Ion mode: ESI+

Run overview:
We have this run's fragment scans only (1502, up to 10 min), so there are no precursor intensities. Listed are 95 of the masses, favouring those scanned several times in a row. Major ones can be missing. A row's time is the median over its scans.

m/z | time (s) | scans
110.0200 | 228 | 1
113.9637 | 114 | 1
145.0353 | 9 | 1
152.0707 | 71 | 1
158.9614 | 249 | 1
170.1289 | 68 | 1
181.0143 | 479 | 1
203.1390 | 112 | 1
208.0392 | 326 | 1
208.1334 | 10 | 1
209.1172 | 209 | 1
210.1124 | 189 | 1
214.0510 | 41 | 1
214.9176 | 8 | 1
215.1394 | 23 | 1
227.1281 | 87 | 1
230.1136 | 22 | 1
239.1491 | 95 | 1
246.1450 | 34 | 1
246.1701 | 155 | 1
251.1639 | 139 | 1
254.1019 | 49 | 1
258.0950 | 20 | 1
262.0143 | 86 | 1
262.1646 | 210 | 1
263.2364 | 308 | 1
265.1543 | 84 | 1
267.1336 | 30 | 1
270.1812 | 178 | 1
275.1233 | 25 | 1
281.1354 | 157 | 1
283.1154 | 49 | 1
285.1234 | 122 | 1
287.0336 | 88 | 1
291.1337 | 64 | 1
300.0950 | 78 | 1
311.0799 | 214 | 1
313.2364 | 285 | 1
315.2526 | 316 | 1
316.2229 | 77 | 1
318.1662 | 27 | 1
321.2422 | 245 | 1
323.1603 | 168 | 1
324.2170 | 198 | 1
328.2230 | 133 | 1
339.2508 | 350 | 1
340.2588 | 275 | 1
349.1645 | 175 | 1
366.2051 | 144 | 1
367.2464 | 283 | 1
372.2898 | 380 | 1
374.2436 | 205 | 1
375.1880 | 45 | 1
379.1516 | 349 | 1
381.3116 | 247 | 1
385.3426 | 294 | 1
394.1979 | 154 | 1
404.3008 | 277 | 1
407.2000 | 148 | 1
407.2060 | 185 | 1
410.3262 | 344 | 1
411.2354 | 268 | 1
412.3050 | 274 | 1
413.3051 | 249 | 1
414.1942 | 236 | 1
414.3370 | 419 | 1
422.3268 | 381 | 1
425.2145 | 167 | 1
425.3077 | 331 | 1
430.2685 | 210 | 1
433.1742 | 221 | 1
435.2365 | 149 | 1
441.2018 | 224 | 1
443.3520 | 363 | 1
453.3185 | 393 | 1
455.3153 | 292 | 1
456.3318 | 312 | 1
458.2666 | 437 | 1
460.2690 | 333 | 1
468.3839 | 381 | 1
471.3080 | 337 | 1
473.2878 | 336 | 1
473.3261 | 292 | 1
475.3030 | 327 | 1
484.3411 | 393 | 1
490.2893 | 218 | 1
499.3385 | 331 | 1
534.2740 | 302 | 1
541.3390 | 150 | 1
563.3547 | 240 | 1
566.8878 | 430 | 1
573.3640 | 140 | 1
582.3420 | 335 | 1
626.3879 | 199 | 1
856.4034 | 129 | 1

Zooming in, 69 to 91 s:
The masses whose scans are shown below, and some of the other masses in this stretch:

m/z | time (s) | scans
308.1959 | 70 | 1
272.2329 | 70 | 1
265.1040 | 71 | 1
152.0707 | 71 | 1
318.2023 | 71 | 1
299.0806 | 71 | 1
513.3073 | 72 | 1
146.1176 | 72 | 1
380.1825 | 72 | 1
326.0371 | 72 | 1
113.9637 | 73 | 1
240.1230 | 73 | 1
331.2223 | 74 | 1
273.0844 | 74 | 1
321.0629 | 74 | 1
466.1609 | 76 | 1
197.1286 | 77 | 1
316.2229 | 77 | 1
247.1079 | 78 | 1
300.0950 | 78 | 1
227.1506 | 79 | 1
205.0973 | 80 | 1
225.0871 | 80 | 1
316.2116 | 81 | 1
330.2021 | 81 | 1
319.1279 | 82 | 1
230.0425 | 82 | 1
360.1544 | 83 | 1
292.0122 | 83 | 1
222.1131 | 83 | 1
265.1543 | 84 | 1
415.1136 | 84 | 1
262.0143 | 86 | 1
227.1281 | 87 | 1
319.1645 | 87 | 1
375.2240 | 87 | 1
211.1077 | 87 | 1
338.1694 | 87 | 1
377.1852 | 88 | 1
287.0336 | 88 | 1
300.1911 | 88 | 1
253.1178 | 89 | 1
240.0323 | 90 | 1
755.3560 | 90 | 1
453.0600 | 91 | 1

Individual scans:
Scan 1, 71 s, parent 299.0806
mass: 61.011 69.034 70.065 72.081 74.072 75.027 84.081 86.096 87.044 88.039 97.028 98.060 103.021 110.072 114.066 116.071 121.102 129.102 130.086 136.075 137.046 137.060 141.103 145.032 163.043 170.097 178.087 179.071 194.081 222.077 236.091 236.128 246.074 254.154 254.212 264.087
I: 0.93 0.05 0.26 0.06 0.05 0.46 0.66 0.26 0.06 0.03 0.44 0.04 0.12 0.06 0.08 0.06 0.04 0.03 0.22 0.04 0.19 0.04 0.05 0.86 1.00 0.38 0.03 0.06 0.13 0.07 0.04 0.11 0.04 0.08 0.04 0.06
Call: C11H14N4O4S, [M+H]+: 5'-Methylthioinosine or an isomer (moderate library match). c12[nH]cnc(=O)c1ncn2C1OC(CSC)C(O)C1O. (Nucleosides, nucleotides, and analogues > 5-deoxyribonucleosides).
Peak assignments:
61.011 C2H5S+
69.034 C4H5O+
75.027 C3H7S+
87.044 C4H7O2+
97.028 C5H5O2+
103.021 C4H7OS+ (loss of C7H8N4O3)
137.046 C5H5N4O+ (loss of C6H10O3S)
145.032 C6H9O2S+ (loss of C5H6N4O2)
163.043 C6H11O3S+ (loss of C5H4N4O)

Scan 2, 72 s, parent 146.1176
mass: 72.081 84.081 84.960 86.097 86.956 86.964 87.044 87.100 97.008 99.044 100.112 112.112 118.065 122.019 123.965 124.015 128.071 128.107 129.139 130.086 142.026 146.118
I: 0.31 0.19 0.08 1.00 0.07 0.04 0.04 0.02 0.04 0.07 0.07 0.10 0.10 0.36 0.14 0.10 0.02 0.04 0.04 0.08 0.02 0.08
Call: Ion formula C7H16NO2+; adduct and structure open. Likely class: Carboxylic acids and derivatives.
Peak assignments:
72.081 C4H10N+ (loss of C3H6O2)
84.081 C5H10N+ (loss of C2H6O2)
86.097 C5H12N+ (loss of C2H4O2)
87.044 C4H7O2+ (loss of C3H9N)
100.112 C6H14N+ (loss of CH2O2)
128.107 C7H14NO+ (loss of H2O)
130.086 C6H12NO2+ (loss of CH4)
146.118 C7H16NO2+ (precursor)

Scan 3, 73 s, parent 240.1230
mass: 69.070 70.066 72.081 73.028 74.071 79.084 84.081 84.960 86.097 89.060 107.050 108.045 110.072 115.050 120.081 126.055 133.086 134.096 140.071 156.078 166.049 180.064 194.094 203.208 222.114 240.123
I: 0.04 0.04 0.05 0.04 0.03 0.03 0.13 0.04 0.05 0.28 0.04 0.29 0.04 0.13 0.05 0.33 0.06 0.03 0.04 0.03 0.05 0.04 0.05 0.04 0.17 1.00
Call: Ion formula C12H18NO4+; adduct and structure open.
Peak assignments:
69.070 C5H9+ (loss of C7H9NO4)
70.066 C4H8N+ (loss of C8H10O4)
72.081 C4H10N+ (loss of C8H8O4)
73.028 C3H5O2+ (loss of C9H13NO2)
84.081 C5H10N+ (loss of C7H8O4)
86.097 C5H12N+ (loss of C7H6O4)
89.060 C4H9O2+ (loss of C8H9NO2)
107.050 C7H7O+ (loss of C5H11NO3)
108.045 C6H6NO+ (loss of C6H12O3)
120.081 C8H10N+ (loss of C4H8O4)
126.055 C6H8NO2+ (loss of C6H10O2)
133.086 C6H13O3+ (loss of C6H5NO)
134.096 C9H12N+ (loss of C3H6O4)
140.071 C7H10NO2+ (loss of C5H8O2)
166.049 C8H8NO3+ (loss of C4H10O)
194.094 C11H14O3+•
222.114 C12H16NO3+ (loss of H2O)
240.123 C12H18NO4+ (precursor)

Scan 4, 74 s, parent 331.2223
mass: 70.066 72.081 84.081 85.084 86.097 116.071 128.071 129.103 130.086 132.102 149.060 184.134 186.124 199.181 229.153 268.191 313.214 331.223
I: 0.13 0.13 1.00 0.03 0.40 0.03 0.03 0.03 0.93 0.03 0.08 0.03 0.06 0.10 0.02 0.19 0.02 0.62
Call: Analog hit: Lys-C8:0 | CCCCCCCC(=O)NC(CCCCN)C(=O)O | [M+H]+ | delta +58.0055 | +C2H2O2. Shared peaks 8, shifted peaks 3. That gives C16H30N2O5 ([M+H]+). The scaffold is a hypothesis.
Peak assignments:
70.066 C4H8N+
72.081 C4H10N+
84.081 C5H10N+
86.097 C5H12N+
116.071 C5H10NO2+
128.071 C6H10NO2+
129.103 C6H13N2O+
130.086 C6H12NO2+
184.134 C10H18NO2+ (loss of C6H13NO3)
268.191 C15H26NO3+ (loss of CH5NO2)
331.223 C16H31N2O5+ (precursor)

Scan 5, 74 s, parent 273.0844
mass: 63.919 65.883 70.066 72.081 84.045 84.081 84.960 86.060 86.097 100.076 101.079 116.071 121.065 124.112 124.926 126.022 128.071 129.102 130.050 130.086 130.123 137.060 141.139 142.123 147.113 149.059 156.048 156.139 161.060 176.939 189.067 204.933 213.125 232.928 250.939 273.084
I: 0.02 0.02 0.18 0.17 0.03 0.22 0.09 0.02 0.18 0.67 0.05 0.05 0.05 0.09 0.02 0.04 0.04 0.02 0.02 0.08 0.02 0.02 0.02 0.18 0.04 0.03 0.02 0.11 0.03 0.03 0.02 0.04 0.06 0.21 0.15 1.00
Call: Ion formula C12H14N2NaO4+; adduct and structure open. Another ion of the same compound would help confirm this.
Peak assignments:
70.066 C4H8N+
72.081 C4H10N+
84.045 C4H6NO+ (loss of C8H8NNaO3)
84.081 C5H10N+ (loss of C7H4NNaO4)
100.076 C5H10NO+ (loss of C7H4NNaO3)
116.071 C5H10NO2+ (loss of C7H4NNaO2)
121.065 C8H9O+ (loss of C4H5N2NaO3)
128.071 C6H10NO2+ (loss of C6H4NNaO2)
130.086 C6H12NO2+ (loss of C6H2NNaO2)
273.084 C12H14N2NaO4+ (precursor)

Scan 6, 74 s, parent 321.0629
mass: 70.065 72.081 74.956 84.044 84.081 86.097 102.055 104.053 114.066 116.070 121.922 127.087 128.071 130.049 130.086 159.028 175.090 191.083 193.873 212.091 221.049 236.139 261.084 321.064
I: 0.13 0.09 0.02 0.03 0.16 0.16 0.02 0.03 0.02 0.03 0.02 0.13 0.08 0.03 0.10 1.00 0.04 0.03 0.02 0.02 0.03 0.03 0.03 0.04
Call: Elutes with scan 1, and together they fit one molecule, C11H14N4O4S, as [M+H]+ there and [M+Na]+ here. [M+Na]+ of C11H14N4O4S; best candidate, uncertain: 5'-Methylthioinosine, CSCC1OC(n2cnc3c(=O)[nH]cnc32)C(O)C1O.
Ranked candidates for C11H14N4O4S [M+Na]+:
52% 5'-Methylthioinosine, CSCC1OC(n2cnc3c(=O)[nH]cnc32)C(O)C1O
5% CC1(n2cnc3c(=O)[nH]cnc32)OC(CO)C(O)C1S
4% CSC1OC(Cn2cnc3c(=O)[nH]cnc32)C(O)C1O
39% none of these
Peak assignments:
70.065 C4H8N+
72.081 C4H10N+
84.081 C5H10N+
86.097 C5H12N+
127.087 C6H11N2O+ (loss of C5H3N2NaO3S)
128.071 C6H10NO2+ (loss of C5H4N3NaO2S)
130.086 C6H12NO2+ (loss of C5H2N3NaO2S)
159.028 C5H4N4NaO+ (loss of C6H10O3S)
321.064 C11H14N4NaO4S+ (precursor)

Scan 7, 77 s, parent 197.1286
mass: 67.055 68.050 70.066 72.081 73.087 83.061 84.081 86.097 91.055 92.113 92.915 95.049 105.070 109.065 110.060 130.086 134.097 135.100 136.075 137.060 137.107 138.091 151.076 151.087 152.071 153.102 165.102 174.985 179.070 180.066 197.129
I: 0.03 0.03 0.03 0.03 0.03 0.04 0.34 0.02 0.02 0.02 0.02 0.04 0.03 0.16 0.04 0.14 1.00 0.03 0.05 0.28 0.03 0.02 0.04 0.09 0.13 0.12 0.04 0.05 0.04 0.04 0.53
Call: Ion formula C10H17N2O2+; adduct and structure open.
Peak assignments:
83.061 C4H7N2+ (loss of C6H10O2)
84.081 C5H10N+ (loss of C5H7NO2)
109.065 C7H9O+ (loss of C3H8N2O)
130.086 C6H12NO2+ (loss of C4H5N)
134.097 C9H12N+ (loss of CH5NO2)
136.075 C8H10NO+ (loss of C2H7NO)
137.060 C8H9O2+ (loss of C2H8N2)
151.076 C9H11O2+ (loss of CH6N2)
151.087 C8H11N2O+ (loss of C2H6O)
152.071 C8H10NO2+ (loss of C2H7N)
153.102 C8H13N2O+ (loss of C2H4O)
197.129 C10H17N2O2+ (precursor)

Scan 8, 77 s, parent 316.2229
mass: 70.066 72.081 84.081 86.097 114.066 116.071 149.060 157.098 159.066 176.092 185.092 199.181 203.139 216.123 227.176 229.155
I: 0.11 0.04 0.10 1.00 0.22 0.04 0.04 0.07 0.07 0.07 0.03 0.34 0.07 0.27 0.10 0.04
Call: Ion C15H30N3O4+, likely [M+H]+ of C15H29N3O4; structure open. Likely class: Polypeptides.
Ranked candidates for C15H29N3O4 [M+H]+:
8% Ile-Ile-Ala, CCC(C)C(N)C(=O)NC(C(=O)NC(C)C(=O)O)C(C)CC
6% Leu-Leu-Ala, CC(C)CC(N)C(=O)NC(CC(C)C)C(=O)NC(C)C(=O)O
6% Ile-Leu-Ala, CCC(C)C(N)C(=O)NC(CC(C)C)C(=O)NC(C)C(=O)O
5% Leu-Ile-Ala, CCC(C)C(NC(=O)C(N)CC(C)C)C(=O)NC(C)C(=O)O
75% none of these
Peak assignments:
70.066 C4H8N+
84.081 C5H10N+
86.097 C5H12N+
114.066 C4H8N3O+
157.098 C7H13N2O2+ (loss of C8H17NO2)
159.066 C7H11O4+ (loss of C8H19N3)
176.092 C7H14NO4+ (loss of C8H16N2)
199.181 C11H23N2O+ (loss of C4H7NO3)
203.139 C9H19N2O3+ (loss of C6H11NO)
216.123 C10H18NO4+ (loss of C5H12N2)
227.176 C12H23N2O2+ (loss of C3H7NO2)

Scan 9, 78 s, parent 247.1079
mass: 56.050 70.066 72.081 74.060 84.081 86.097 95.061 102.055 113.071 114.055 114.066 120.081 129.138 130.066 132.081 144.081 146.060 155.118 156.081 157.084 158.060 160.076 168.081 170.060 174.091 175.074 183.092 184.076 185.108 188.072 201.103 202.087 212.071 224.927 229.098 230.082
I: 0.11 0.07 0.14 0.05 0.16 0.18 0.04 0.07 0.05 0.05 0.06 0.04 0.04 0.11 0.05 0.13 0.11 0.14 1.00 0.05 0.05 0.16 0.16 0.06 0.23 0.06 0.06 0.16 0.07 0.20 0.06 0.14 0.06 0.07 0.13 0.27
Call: Ion C13H15N2O3+, likely [M+H]+ of C13H14N2O3; structure open.
Ranked candidates for C13H14N2O3 [M+H]+:
43% O=C(O)C1Cc2c([nH]c3ccccc23)C(CO)N1
4% 2-amino-5-(1H-indol-3-yl)-4-oxopentanoic acid, NC(CC(=O)Cc1c[nH]c2ccccc12)C(=O)O
53% none of these
Peak assignments:
56.050 C3H6N+ (loss of C10H9NO3)
70.066 C4H8N+ (loss of C9H7NO3)
72.081 C4H10N+ (loss of C9H5NO3)
74.060 C3H8NO+ (loss of C10H7NO2)
84.081 C5H10N+ (loss of C8H5NO3)
102.055 C4H8NO2+ (loss of C9H7NO)
113.071 C5H9N2O+ (loss of C8H6O2)
114.055 C5H8NO2+ (loss of C8H7NO)
120.081 C8H10N+ (loss of C5H5NO3)
130.066 C9H8N+ (loss of C4H7NO3)
132.081 C9H10N+ (loss of C4H5NO3)
144.081 C10H10N+ (loss of C3H5NO3)
146.060 C9H8NO+ (loss of C4H7NO2)
156.081 C11H10N+ (loss of C2H5NO3)
158.060 C10H8NO+ (loss of C3H7NO2)
160.076 C10H10NO+ (loss of C3H5NO2)
168.081 C12H10N+ (loss of CH5NO3)
170.060 C11H8NO+ (loss of C2H7NO2)
174.091 C11H12NO+ (loss of C2H3NO2)
183.092 C12H11N2+ (loss of CH2O2 + H2O)
184.076 C12H10NO+ (loss of CH5NO2)
185.108 C12H13N2+ (loss of CH2O3)
201.103 C12H13N2O+ (loss of CH2O2)
202.087 C12H12NO2+ (loss of CH3NO)
212.071 C13H10NO2+ (loss of H2O + NH3)
229.098 C13H13N2O2+ (loss of H2O)
230.082 C13H12NO3+ (loss of NH3)

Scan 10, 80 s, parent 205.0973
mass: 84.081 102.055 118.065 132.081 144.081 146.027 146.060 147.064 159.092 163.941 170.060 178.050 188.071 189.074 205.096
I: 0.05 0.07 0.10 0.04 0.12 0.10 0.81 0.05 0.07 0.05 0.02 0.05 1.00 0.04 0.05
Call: Putatively Tryptophan (C11H12N2O2, [M+H]+): NC(Cc1c[nH]c2ccccc12)C(=O)O Ambiguous: O=C(O)CNCc1c[nH]c2ccccc12 fits too. (Organoheterocyclic compounds / Indoles and derivatives).
Peak assignments:
118.065 C8H8N+ (loss of C3H5NO2)
132.081 C9H10N+ (loss of C2H3NO2)
144.081 C10H10N+ (loss of CH3NO2)
146.060 C9H8NO+ (loss of C2H5NO)
159.092 C10H11N2+ (loss of CH2O2)
170.060 C11H8NO+ (loss of H2O + NH3)
188.071 C11H10NO2+ (loss of NH3)
205.096 C11H13N2O2+ (precursor)

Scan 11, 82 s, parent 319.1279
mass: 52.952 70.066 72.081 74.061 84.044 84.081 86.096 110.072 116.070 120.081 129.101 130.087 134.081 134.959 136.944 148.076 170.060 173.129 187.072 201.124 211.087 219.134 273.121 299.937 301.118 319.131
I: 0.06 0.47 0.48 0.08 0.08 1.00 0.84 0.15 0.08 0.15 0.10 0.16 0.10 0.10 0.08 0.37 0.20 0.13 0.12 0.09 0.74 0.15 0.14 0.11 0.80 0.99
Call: Tentative composition C16H19N2O5+.
Peak assignments:
70.066 C4H8N+
72.081 C4H10N+
74.061 C3H8NO+
84.044 C4H6NO+
84.081 C5H10N+
86.096 C5H12N+
116.070 C5H10NO2+
120.081 C8H10N+ (loss of C8H9NO5)
129.101 C6H13N2O+ (loss of C10H6O4)
130.087 C6H12NO2+ (loss of C10H7NO3)
134.081 C5H12NO3+ (loss of C11H7NO2)
148.076 C9H10NO+ (loss of C7H9NO4)
170.060 C11H8NO+ (loss of C5H11NO4)
187.072 C7H11N2O4+ (loss of C9H8O)
211.087 C13H11N2O+ (loss of C3H8O4)
301.118 C16H17N2O4+ (loss of H2O)
319.131 C16H19N2O5+ (precursor)

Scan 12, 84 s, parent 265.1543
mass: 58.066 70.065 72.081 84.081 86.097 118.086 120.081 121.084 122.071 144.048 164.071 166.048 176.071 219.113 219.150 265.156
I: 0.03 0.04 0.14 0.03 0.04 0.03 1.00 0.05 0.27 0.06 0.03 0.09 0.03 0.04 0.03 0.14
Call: Tentative: Phenylalanylvaline (C14H20N2O3, [M+H]+), CC(C)C(NC(=O)C(N)Cc1ccccc1)C(=O)O, or a close isomer. Compound class: Carboxylic acids and derivatives.
Peak assignments:
70.065 C4H8N+ (loss of C10H13NO3)
72.081 C4H10N+ (loss of C10H11NO3)
84.081 C5H10N+ (loss of C9H11NO3)
86.097 C5H12N+ (loss of C9H9NO3)
118.086 C5H12NO2+ (loss of C9H9NO)
120.081 C8H10N+ (loss of C6H11NO3)
219.150 C13H19N2O+ (loss of CH2O2)
265.156 C14H21N2O3+ (precursor)

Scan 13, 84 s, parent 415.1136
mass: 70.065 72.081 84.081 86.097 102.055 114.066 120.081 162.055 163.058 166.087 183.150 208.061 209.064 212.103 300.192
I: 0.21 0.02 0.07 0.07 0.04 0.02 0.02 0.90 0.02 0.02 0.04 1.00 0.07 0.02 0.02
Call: Tentative composition C20H19N2O8+.
Peak assignments:
70.065 C4H8N+
84.081 C5H10N+
162.055 C9H8NO2+
208.061 C10H10NO4+

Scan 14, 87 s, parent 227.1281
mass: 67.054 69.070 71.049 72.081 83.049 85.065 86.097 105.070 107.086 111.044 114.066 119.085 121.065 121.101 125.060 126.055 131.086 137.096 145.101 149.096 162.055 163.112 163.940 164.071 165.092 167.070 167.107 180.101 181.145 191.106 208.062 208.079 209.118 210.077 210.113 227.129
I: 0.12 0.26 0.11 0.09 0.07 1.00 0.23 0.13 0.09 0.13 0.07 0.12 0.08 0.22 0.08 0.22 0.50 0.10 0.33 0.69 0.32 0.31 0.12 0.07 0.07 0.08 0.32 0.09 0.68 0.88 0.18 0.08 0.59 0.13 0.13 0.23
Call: Level 4: C12H18O4 | [M+H]+.
Peak assignments:
67.054 C5H7+ (loss of C7H12O4)
69.070 C5H9+ (loss of C7H10O4)
71.049 C4H7O+ (loss of C8H12O3)
83.049 C5H7O+ (loss of C7H12O3)
85.065 C5H9O+ (loss of C7H10O3)
105.070 C8H9+ (loss of C4H10O4)
107.086 C8H11+ (loss of C4H8O4)
111.044 C6H7O2+ (loss of C6H12O2)
119.085 C9H11+ (loss of C3H8O4)
121.065 C8H9O+ (loss of C4H10O3)
121.101 C9H13+ (loss of C3H6O4)
125.060 C7H9O2+ (loss of C5H10O2)
131.086 C10H11+
137.096 C9H13O+ (loss of C3H6O3)
145.101 C11H13+
149.096 C10H13O+ (loss of C2H6O3)
163.112 C11H15O+ (loss of CH2O2 + H2O)
165.092 C10H13O2+ (loss of C2H6O2)
167.070 C9H11O3+ (loss of C3H8O)
167.107 C10H15O2+ (loss of C2H4O2)
191.106 C12H15O2+ (loss of 2 H2O)
209.118 C12H17O3+ (loss of H2O)
227.129 C12H19O4+ (precursor)

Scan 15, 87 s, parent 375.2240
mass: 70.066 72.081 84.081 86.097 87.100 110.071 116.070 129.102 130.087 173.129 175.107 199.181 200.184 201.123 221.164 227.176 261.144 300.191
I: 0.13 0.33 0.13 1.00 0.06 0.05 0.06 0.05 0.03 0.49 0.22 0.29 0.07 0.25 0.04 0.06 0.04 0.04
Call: Ion C16H31N4O6+, likely [M+H]+ of C16H30N4O6; structure open. Likely class: Polypeptides.
Peak assignments:
70.066 C4H8N+
72.081 C4H10N+
84.081 C5H10N+
86.097 C5H12N+
110.071 C5H8N3+
116.070 C5H10NO2+
129.102 C6H13N2O+
173.129 C8H17N2O2+
175.107 C7H15N2O3+
199.181 C11H23N2O+ (loss of C5H8N2O5)
201.123 C9H17N2O3+ (loss of C7H14N2O3)
227.176 C12H23N2O2+ (loss of C4H8N2O4)
261.144 C11H21N2O5+ (loss of C5H10N2O)

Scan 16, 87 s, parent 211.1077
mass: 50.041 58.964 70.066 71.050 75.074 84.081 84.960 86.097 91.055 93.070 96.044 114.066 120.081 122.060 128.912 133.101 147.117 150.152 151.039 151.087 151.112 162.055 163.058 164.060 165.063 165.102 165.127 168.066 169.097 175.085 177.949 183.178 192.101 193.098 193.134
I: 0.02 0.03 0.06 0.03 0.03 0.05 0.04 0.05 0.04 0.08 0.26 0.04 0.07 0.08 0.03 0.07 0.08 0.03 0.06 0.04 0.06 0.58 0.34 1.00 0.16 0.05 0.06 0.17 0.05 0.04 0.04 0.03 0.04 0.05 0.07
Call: Tentative composition C10H15N2O3+.

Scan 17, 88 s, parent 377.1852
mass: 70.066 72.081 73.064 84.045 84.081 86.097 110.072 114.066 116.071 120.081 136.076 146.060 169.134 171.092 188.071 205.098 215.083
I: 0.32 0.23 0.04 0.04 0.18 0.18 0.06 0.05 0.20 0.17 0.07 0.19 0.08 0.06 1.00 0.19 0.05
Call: Tentative formulas, best first: C23H25N2O3+ 0.76. The first would be C23H24N2O3 as [M+H]+. If C23H25N2O3+: assigned product ions: 205.098 C11H13N2O2+, 188.071 C11H10NO2+, 171.092 C11H11N2+, 169.134 C9H17N2O+, 146.060 C9H8NO+, 136.076 C8H10NO+, 120.081 C8H10N+, 116.071 C5H10NO2+, 86.097 C5H12N+, 84.081 C5H10N+, 72.081 C4H10N+, 70.066 C4H8N+.

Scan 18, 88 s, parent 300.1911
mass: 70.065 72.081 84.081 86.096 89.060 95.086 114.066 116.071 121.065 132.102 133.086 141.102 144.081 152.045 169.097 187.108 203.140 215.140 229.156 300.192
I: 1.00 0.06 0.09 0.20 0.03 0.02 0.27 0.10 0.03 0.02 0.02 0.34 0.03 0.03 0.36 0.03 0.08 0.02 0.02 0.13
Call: Ion C14H26N3O4+, likely [M+H]+ of C14H25N3O4; structure open. Likely class: Carboxylic acids and derivatives.
Ranked candidates for C14H25N3O4 [M+H]+:
20% Ala-Ile-Pro, CCC(C)C(NC(=O)C(C)N)C(=O)N1CCCC1C(=O)O
7% Ala-Leu-Pro, CC(C)CC(NC(=O)C(C)N)C(=O)N1CCCC1C(=O)O
73% none of these
Peak assignments:
70.065 C4H8N+
72.081 C4H10N+
84.081 C5H10N+
86.096 C5H12N+
114.066 C4H8N3O+ (loss of C10H18O3)
116.071 C5H10NO2+ (loss of C9H16N2O2)
141.102 C7H13N2O+ (loss of C7H13NO3)
169.097 C8H13N2O2+ (loss of C6H13NO2)
203.140 C9H19N2O3+ (loss of C5H7NO)
300.192 C14H26N3O4+ (precursor)

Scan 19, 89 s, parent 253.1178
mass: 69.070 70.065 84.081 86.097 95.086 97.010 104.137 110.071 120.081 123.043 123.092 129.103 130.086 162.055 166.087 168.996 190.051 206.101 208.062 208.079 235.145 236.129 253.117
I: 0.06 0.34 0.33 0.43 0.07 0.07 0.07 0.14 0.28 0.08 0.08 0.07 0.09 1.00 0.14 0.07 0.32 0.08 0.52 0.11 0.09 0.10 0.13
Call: Ion formula C12H17N2O4+; adduct and structure open.
Peak assignments:
69.070 C5H9+ (loss of C7H8N2O4)
70.065 C4H8N+ (loss of C8H9NO4)
84.081 C5H10N+ (loss of C7H7NO4)
86.097 C5H12N+ (loss of C7H5NO4)
95.086 C7H11+ (loss of C5H6N2O4)
120.081 C8H10N+ (loss of C4H7NO4)
123.043 C7H7O2+ (loss of C5H10N2O2)
123.092 C7H11N2+ (loss of C5H6O4)
129.103 C6H13N2O+ (loss of C6H4O3)
130.086 C6H12NO2+ (loss of C6H5NO2)
162.055 C9H8NO2+ (loss of C3H9NO2)
166.087 C9H12NO2+ (loss of C3H5NO2)
253.117 C12H17N2O4+ (precursor)

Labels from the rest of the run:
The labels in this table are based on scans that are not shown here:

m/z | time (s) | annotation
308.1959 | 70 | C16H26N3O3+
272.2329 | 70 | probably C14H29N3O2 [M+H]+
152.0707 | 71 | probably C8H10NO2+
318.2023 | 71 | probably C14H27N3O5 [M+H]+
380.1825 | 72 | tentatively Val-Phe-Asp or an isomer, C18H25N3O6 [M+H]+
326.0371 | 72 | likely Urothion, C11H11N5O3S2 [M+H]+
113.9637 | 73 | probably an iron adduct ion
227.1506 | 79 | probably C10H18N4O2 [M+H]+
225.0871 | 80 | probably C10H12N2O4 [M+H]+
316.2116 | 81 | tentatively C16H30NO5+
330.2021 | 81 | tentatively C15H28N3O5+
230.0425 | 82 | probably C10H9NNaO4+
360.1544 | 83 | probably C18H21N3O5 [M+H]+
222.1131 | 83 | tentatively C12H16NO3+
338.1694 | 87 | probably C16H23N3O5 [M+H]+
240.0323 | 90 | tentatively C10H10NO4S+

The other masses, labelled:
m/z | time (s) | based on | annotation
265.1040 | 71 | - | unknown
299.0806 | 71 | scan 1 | tentatively 5'-Methylthioinosine or an isomer, C11H14N4O4S [M+H]+
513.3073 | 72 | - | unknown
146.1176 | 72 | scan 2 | C7H16NO2+
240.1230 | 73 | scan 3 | C12H18NO4+
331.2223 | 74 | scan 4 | probably C16H30N2O5 [M+H]+
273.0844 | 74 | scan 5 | probably C12H14N2NaO4+
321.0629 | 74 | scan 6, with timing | probably [M+Na]+ of the molecule that gives 299.0806 (tentatively 5'-Methylthioinosine or an isomer)
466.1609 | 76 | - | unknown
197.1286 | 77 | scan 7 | C10H17N2O2+
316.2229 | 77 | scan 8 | probably C15H29N3O4 [M+H]+
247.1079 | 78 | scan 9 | probably C13H14N2O3 [M+H]+
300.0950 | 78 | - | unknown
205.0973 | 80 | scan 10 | putatively Tryptophan or an isomer, C11H12N2O2 [M+H]+
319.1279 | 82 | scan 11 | tentatively C16H19N2O5+
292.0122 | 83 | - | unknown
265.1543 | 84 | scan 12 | tentatively Phenylalanylvaline or an isomer, C14H20N2O3 [M+H]+
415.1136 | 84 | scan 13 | tentatively C20H19N2O8+
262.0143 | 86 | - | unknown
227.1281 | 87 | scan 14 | probably C12H18O4 [M+H]+
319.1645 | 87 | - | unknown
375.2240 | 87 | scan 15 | probably C16H30N4O6 [M+H]+
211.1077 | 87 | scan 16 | tentatively C10H15N2O3+
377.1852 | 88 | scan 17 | unknown
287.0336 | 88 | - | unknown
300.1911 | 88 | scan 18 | probably C14H25N3O4 [M+H]+
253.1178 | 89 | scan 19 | C12H17N2O4+
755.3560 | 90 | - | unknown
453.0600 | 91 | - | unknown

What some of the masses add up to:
- At 71 s, 2 masses probably come from one molecule, tentatively 5'-Methylthioinosine or an isomer (C11H14N4O4S): 299.0806 [M+H]+ and 321.0629 [M+Na]+.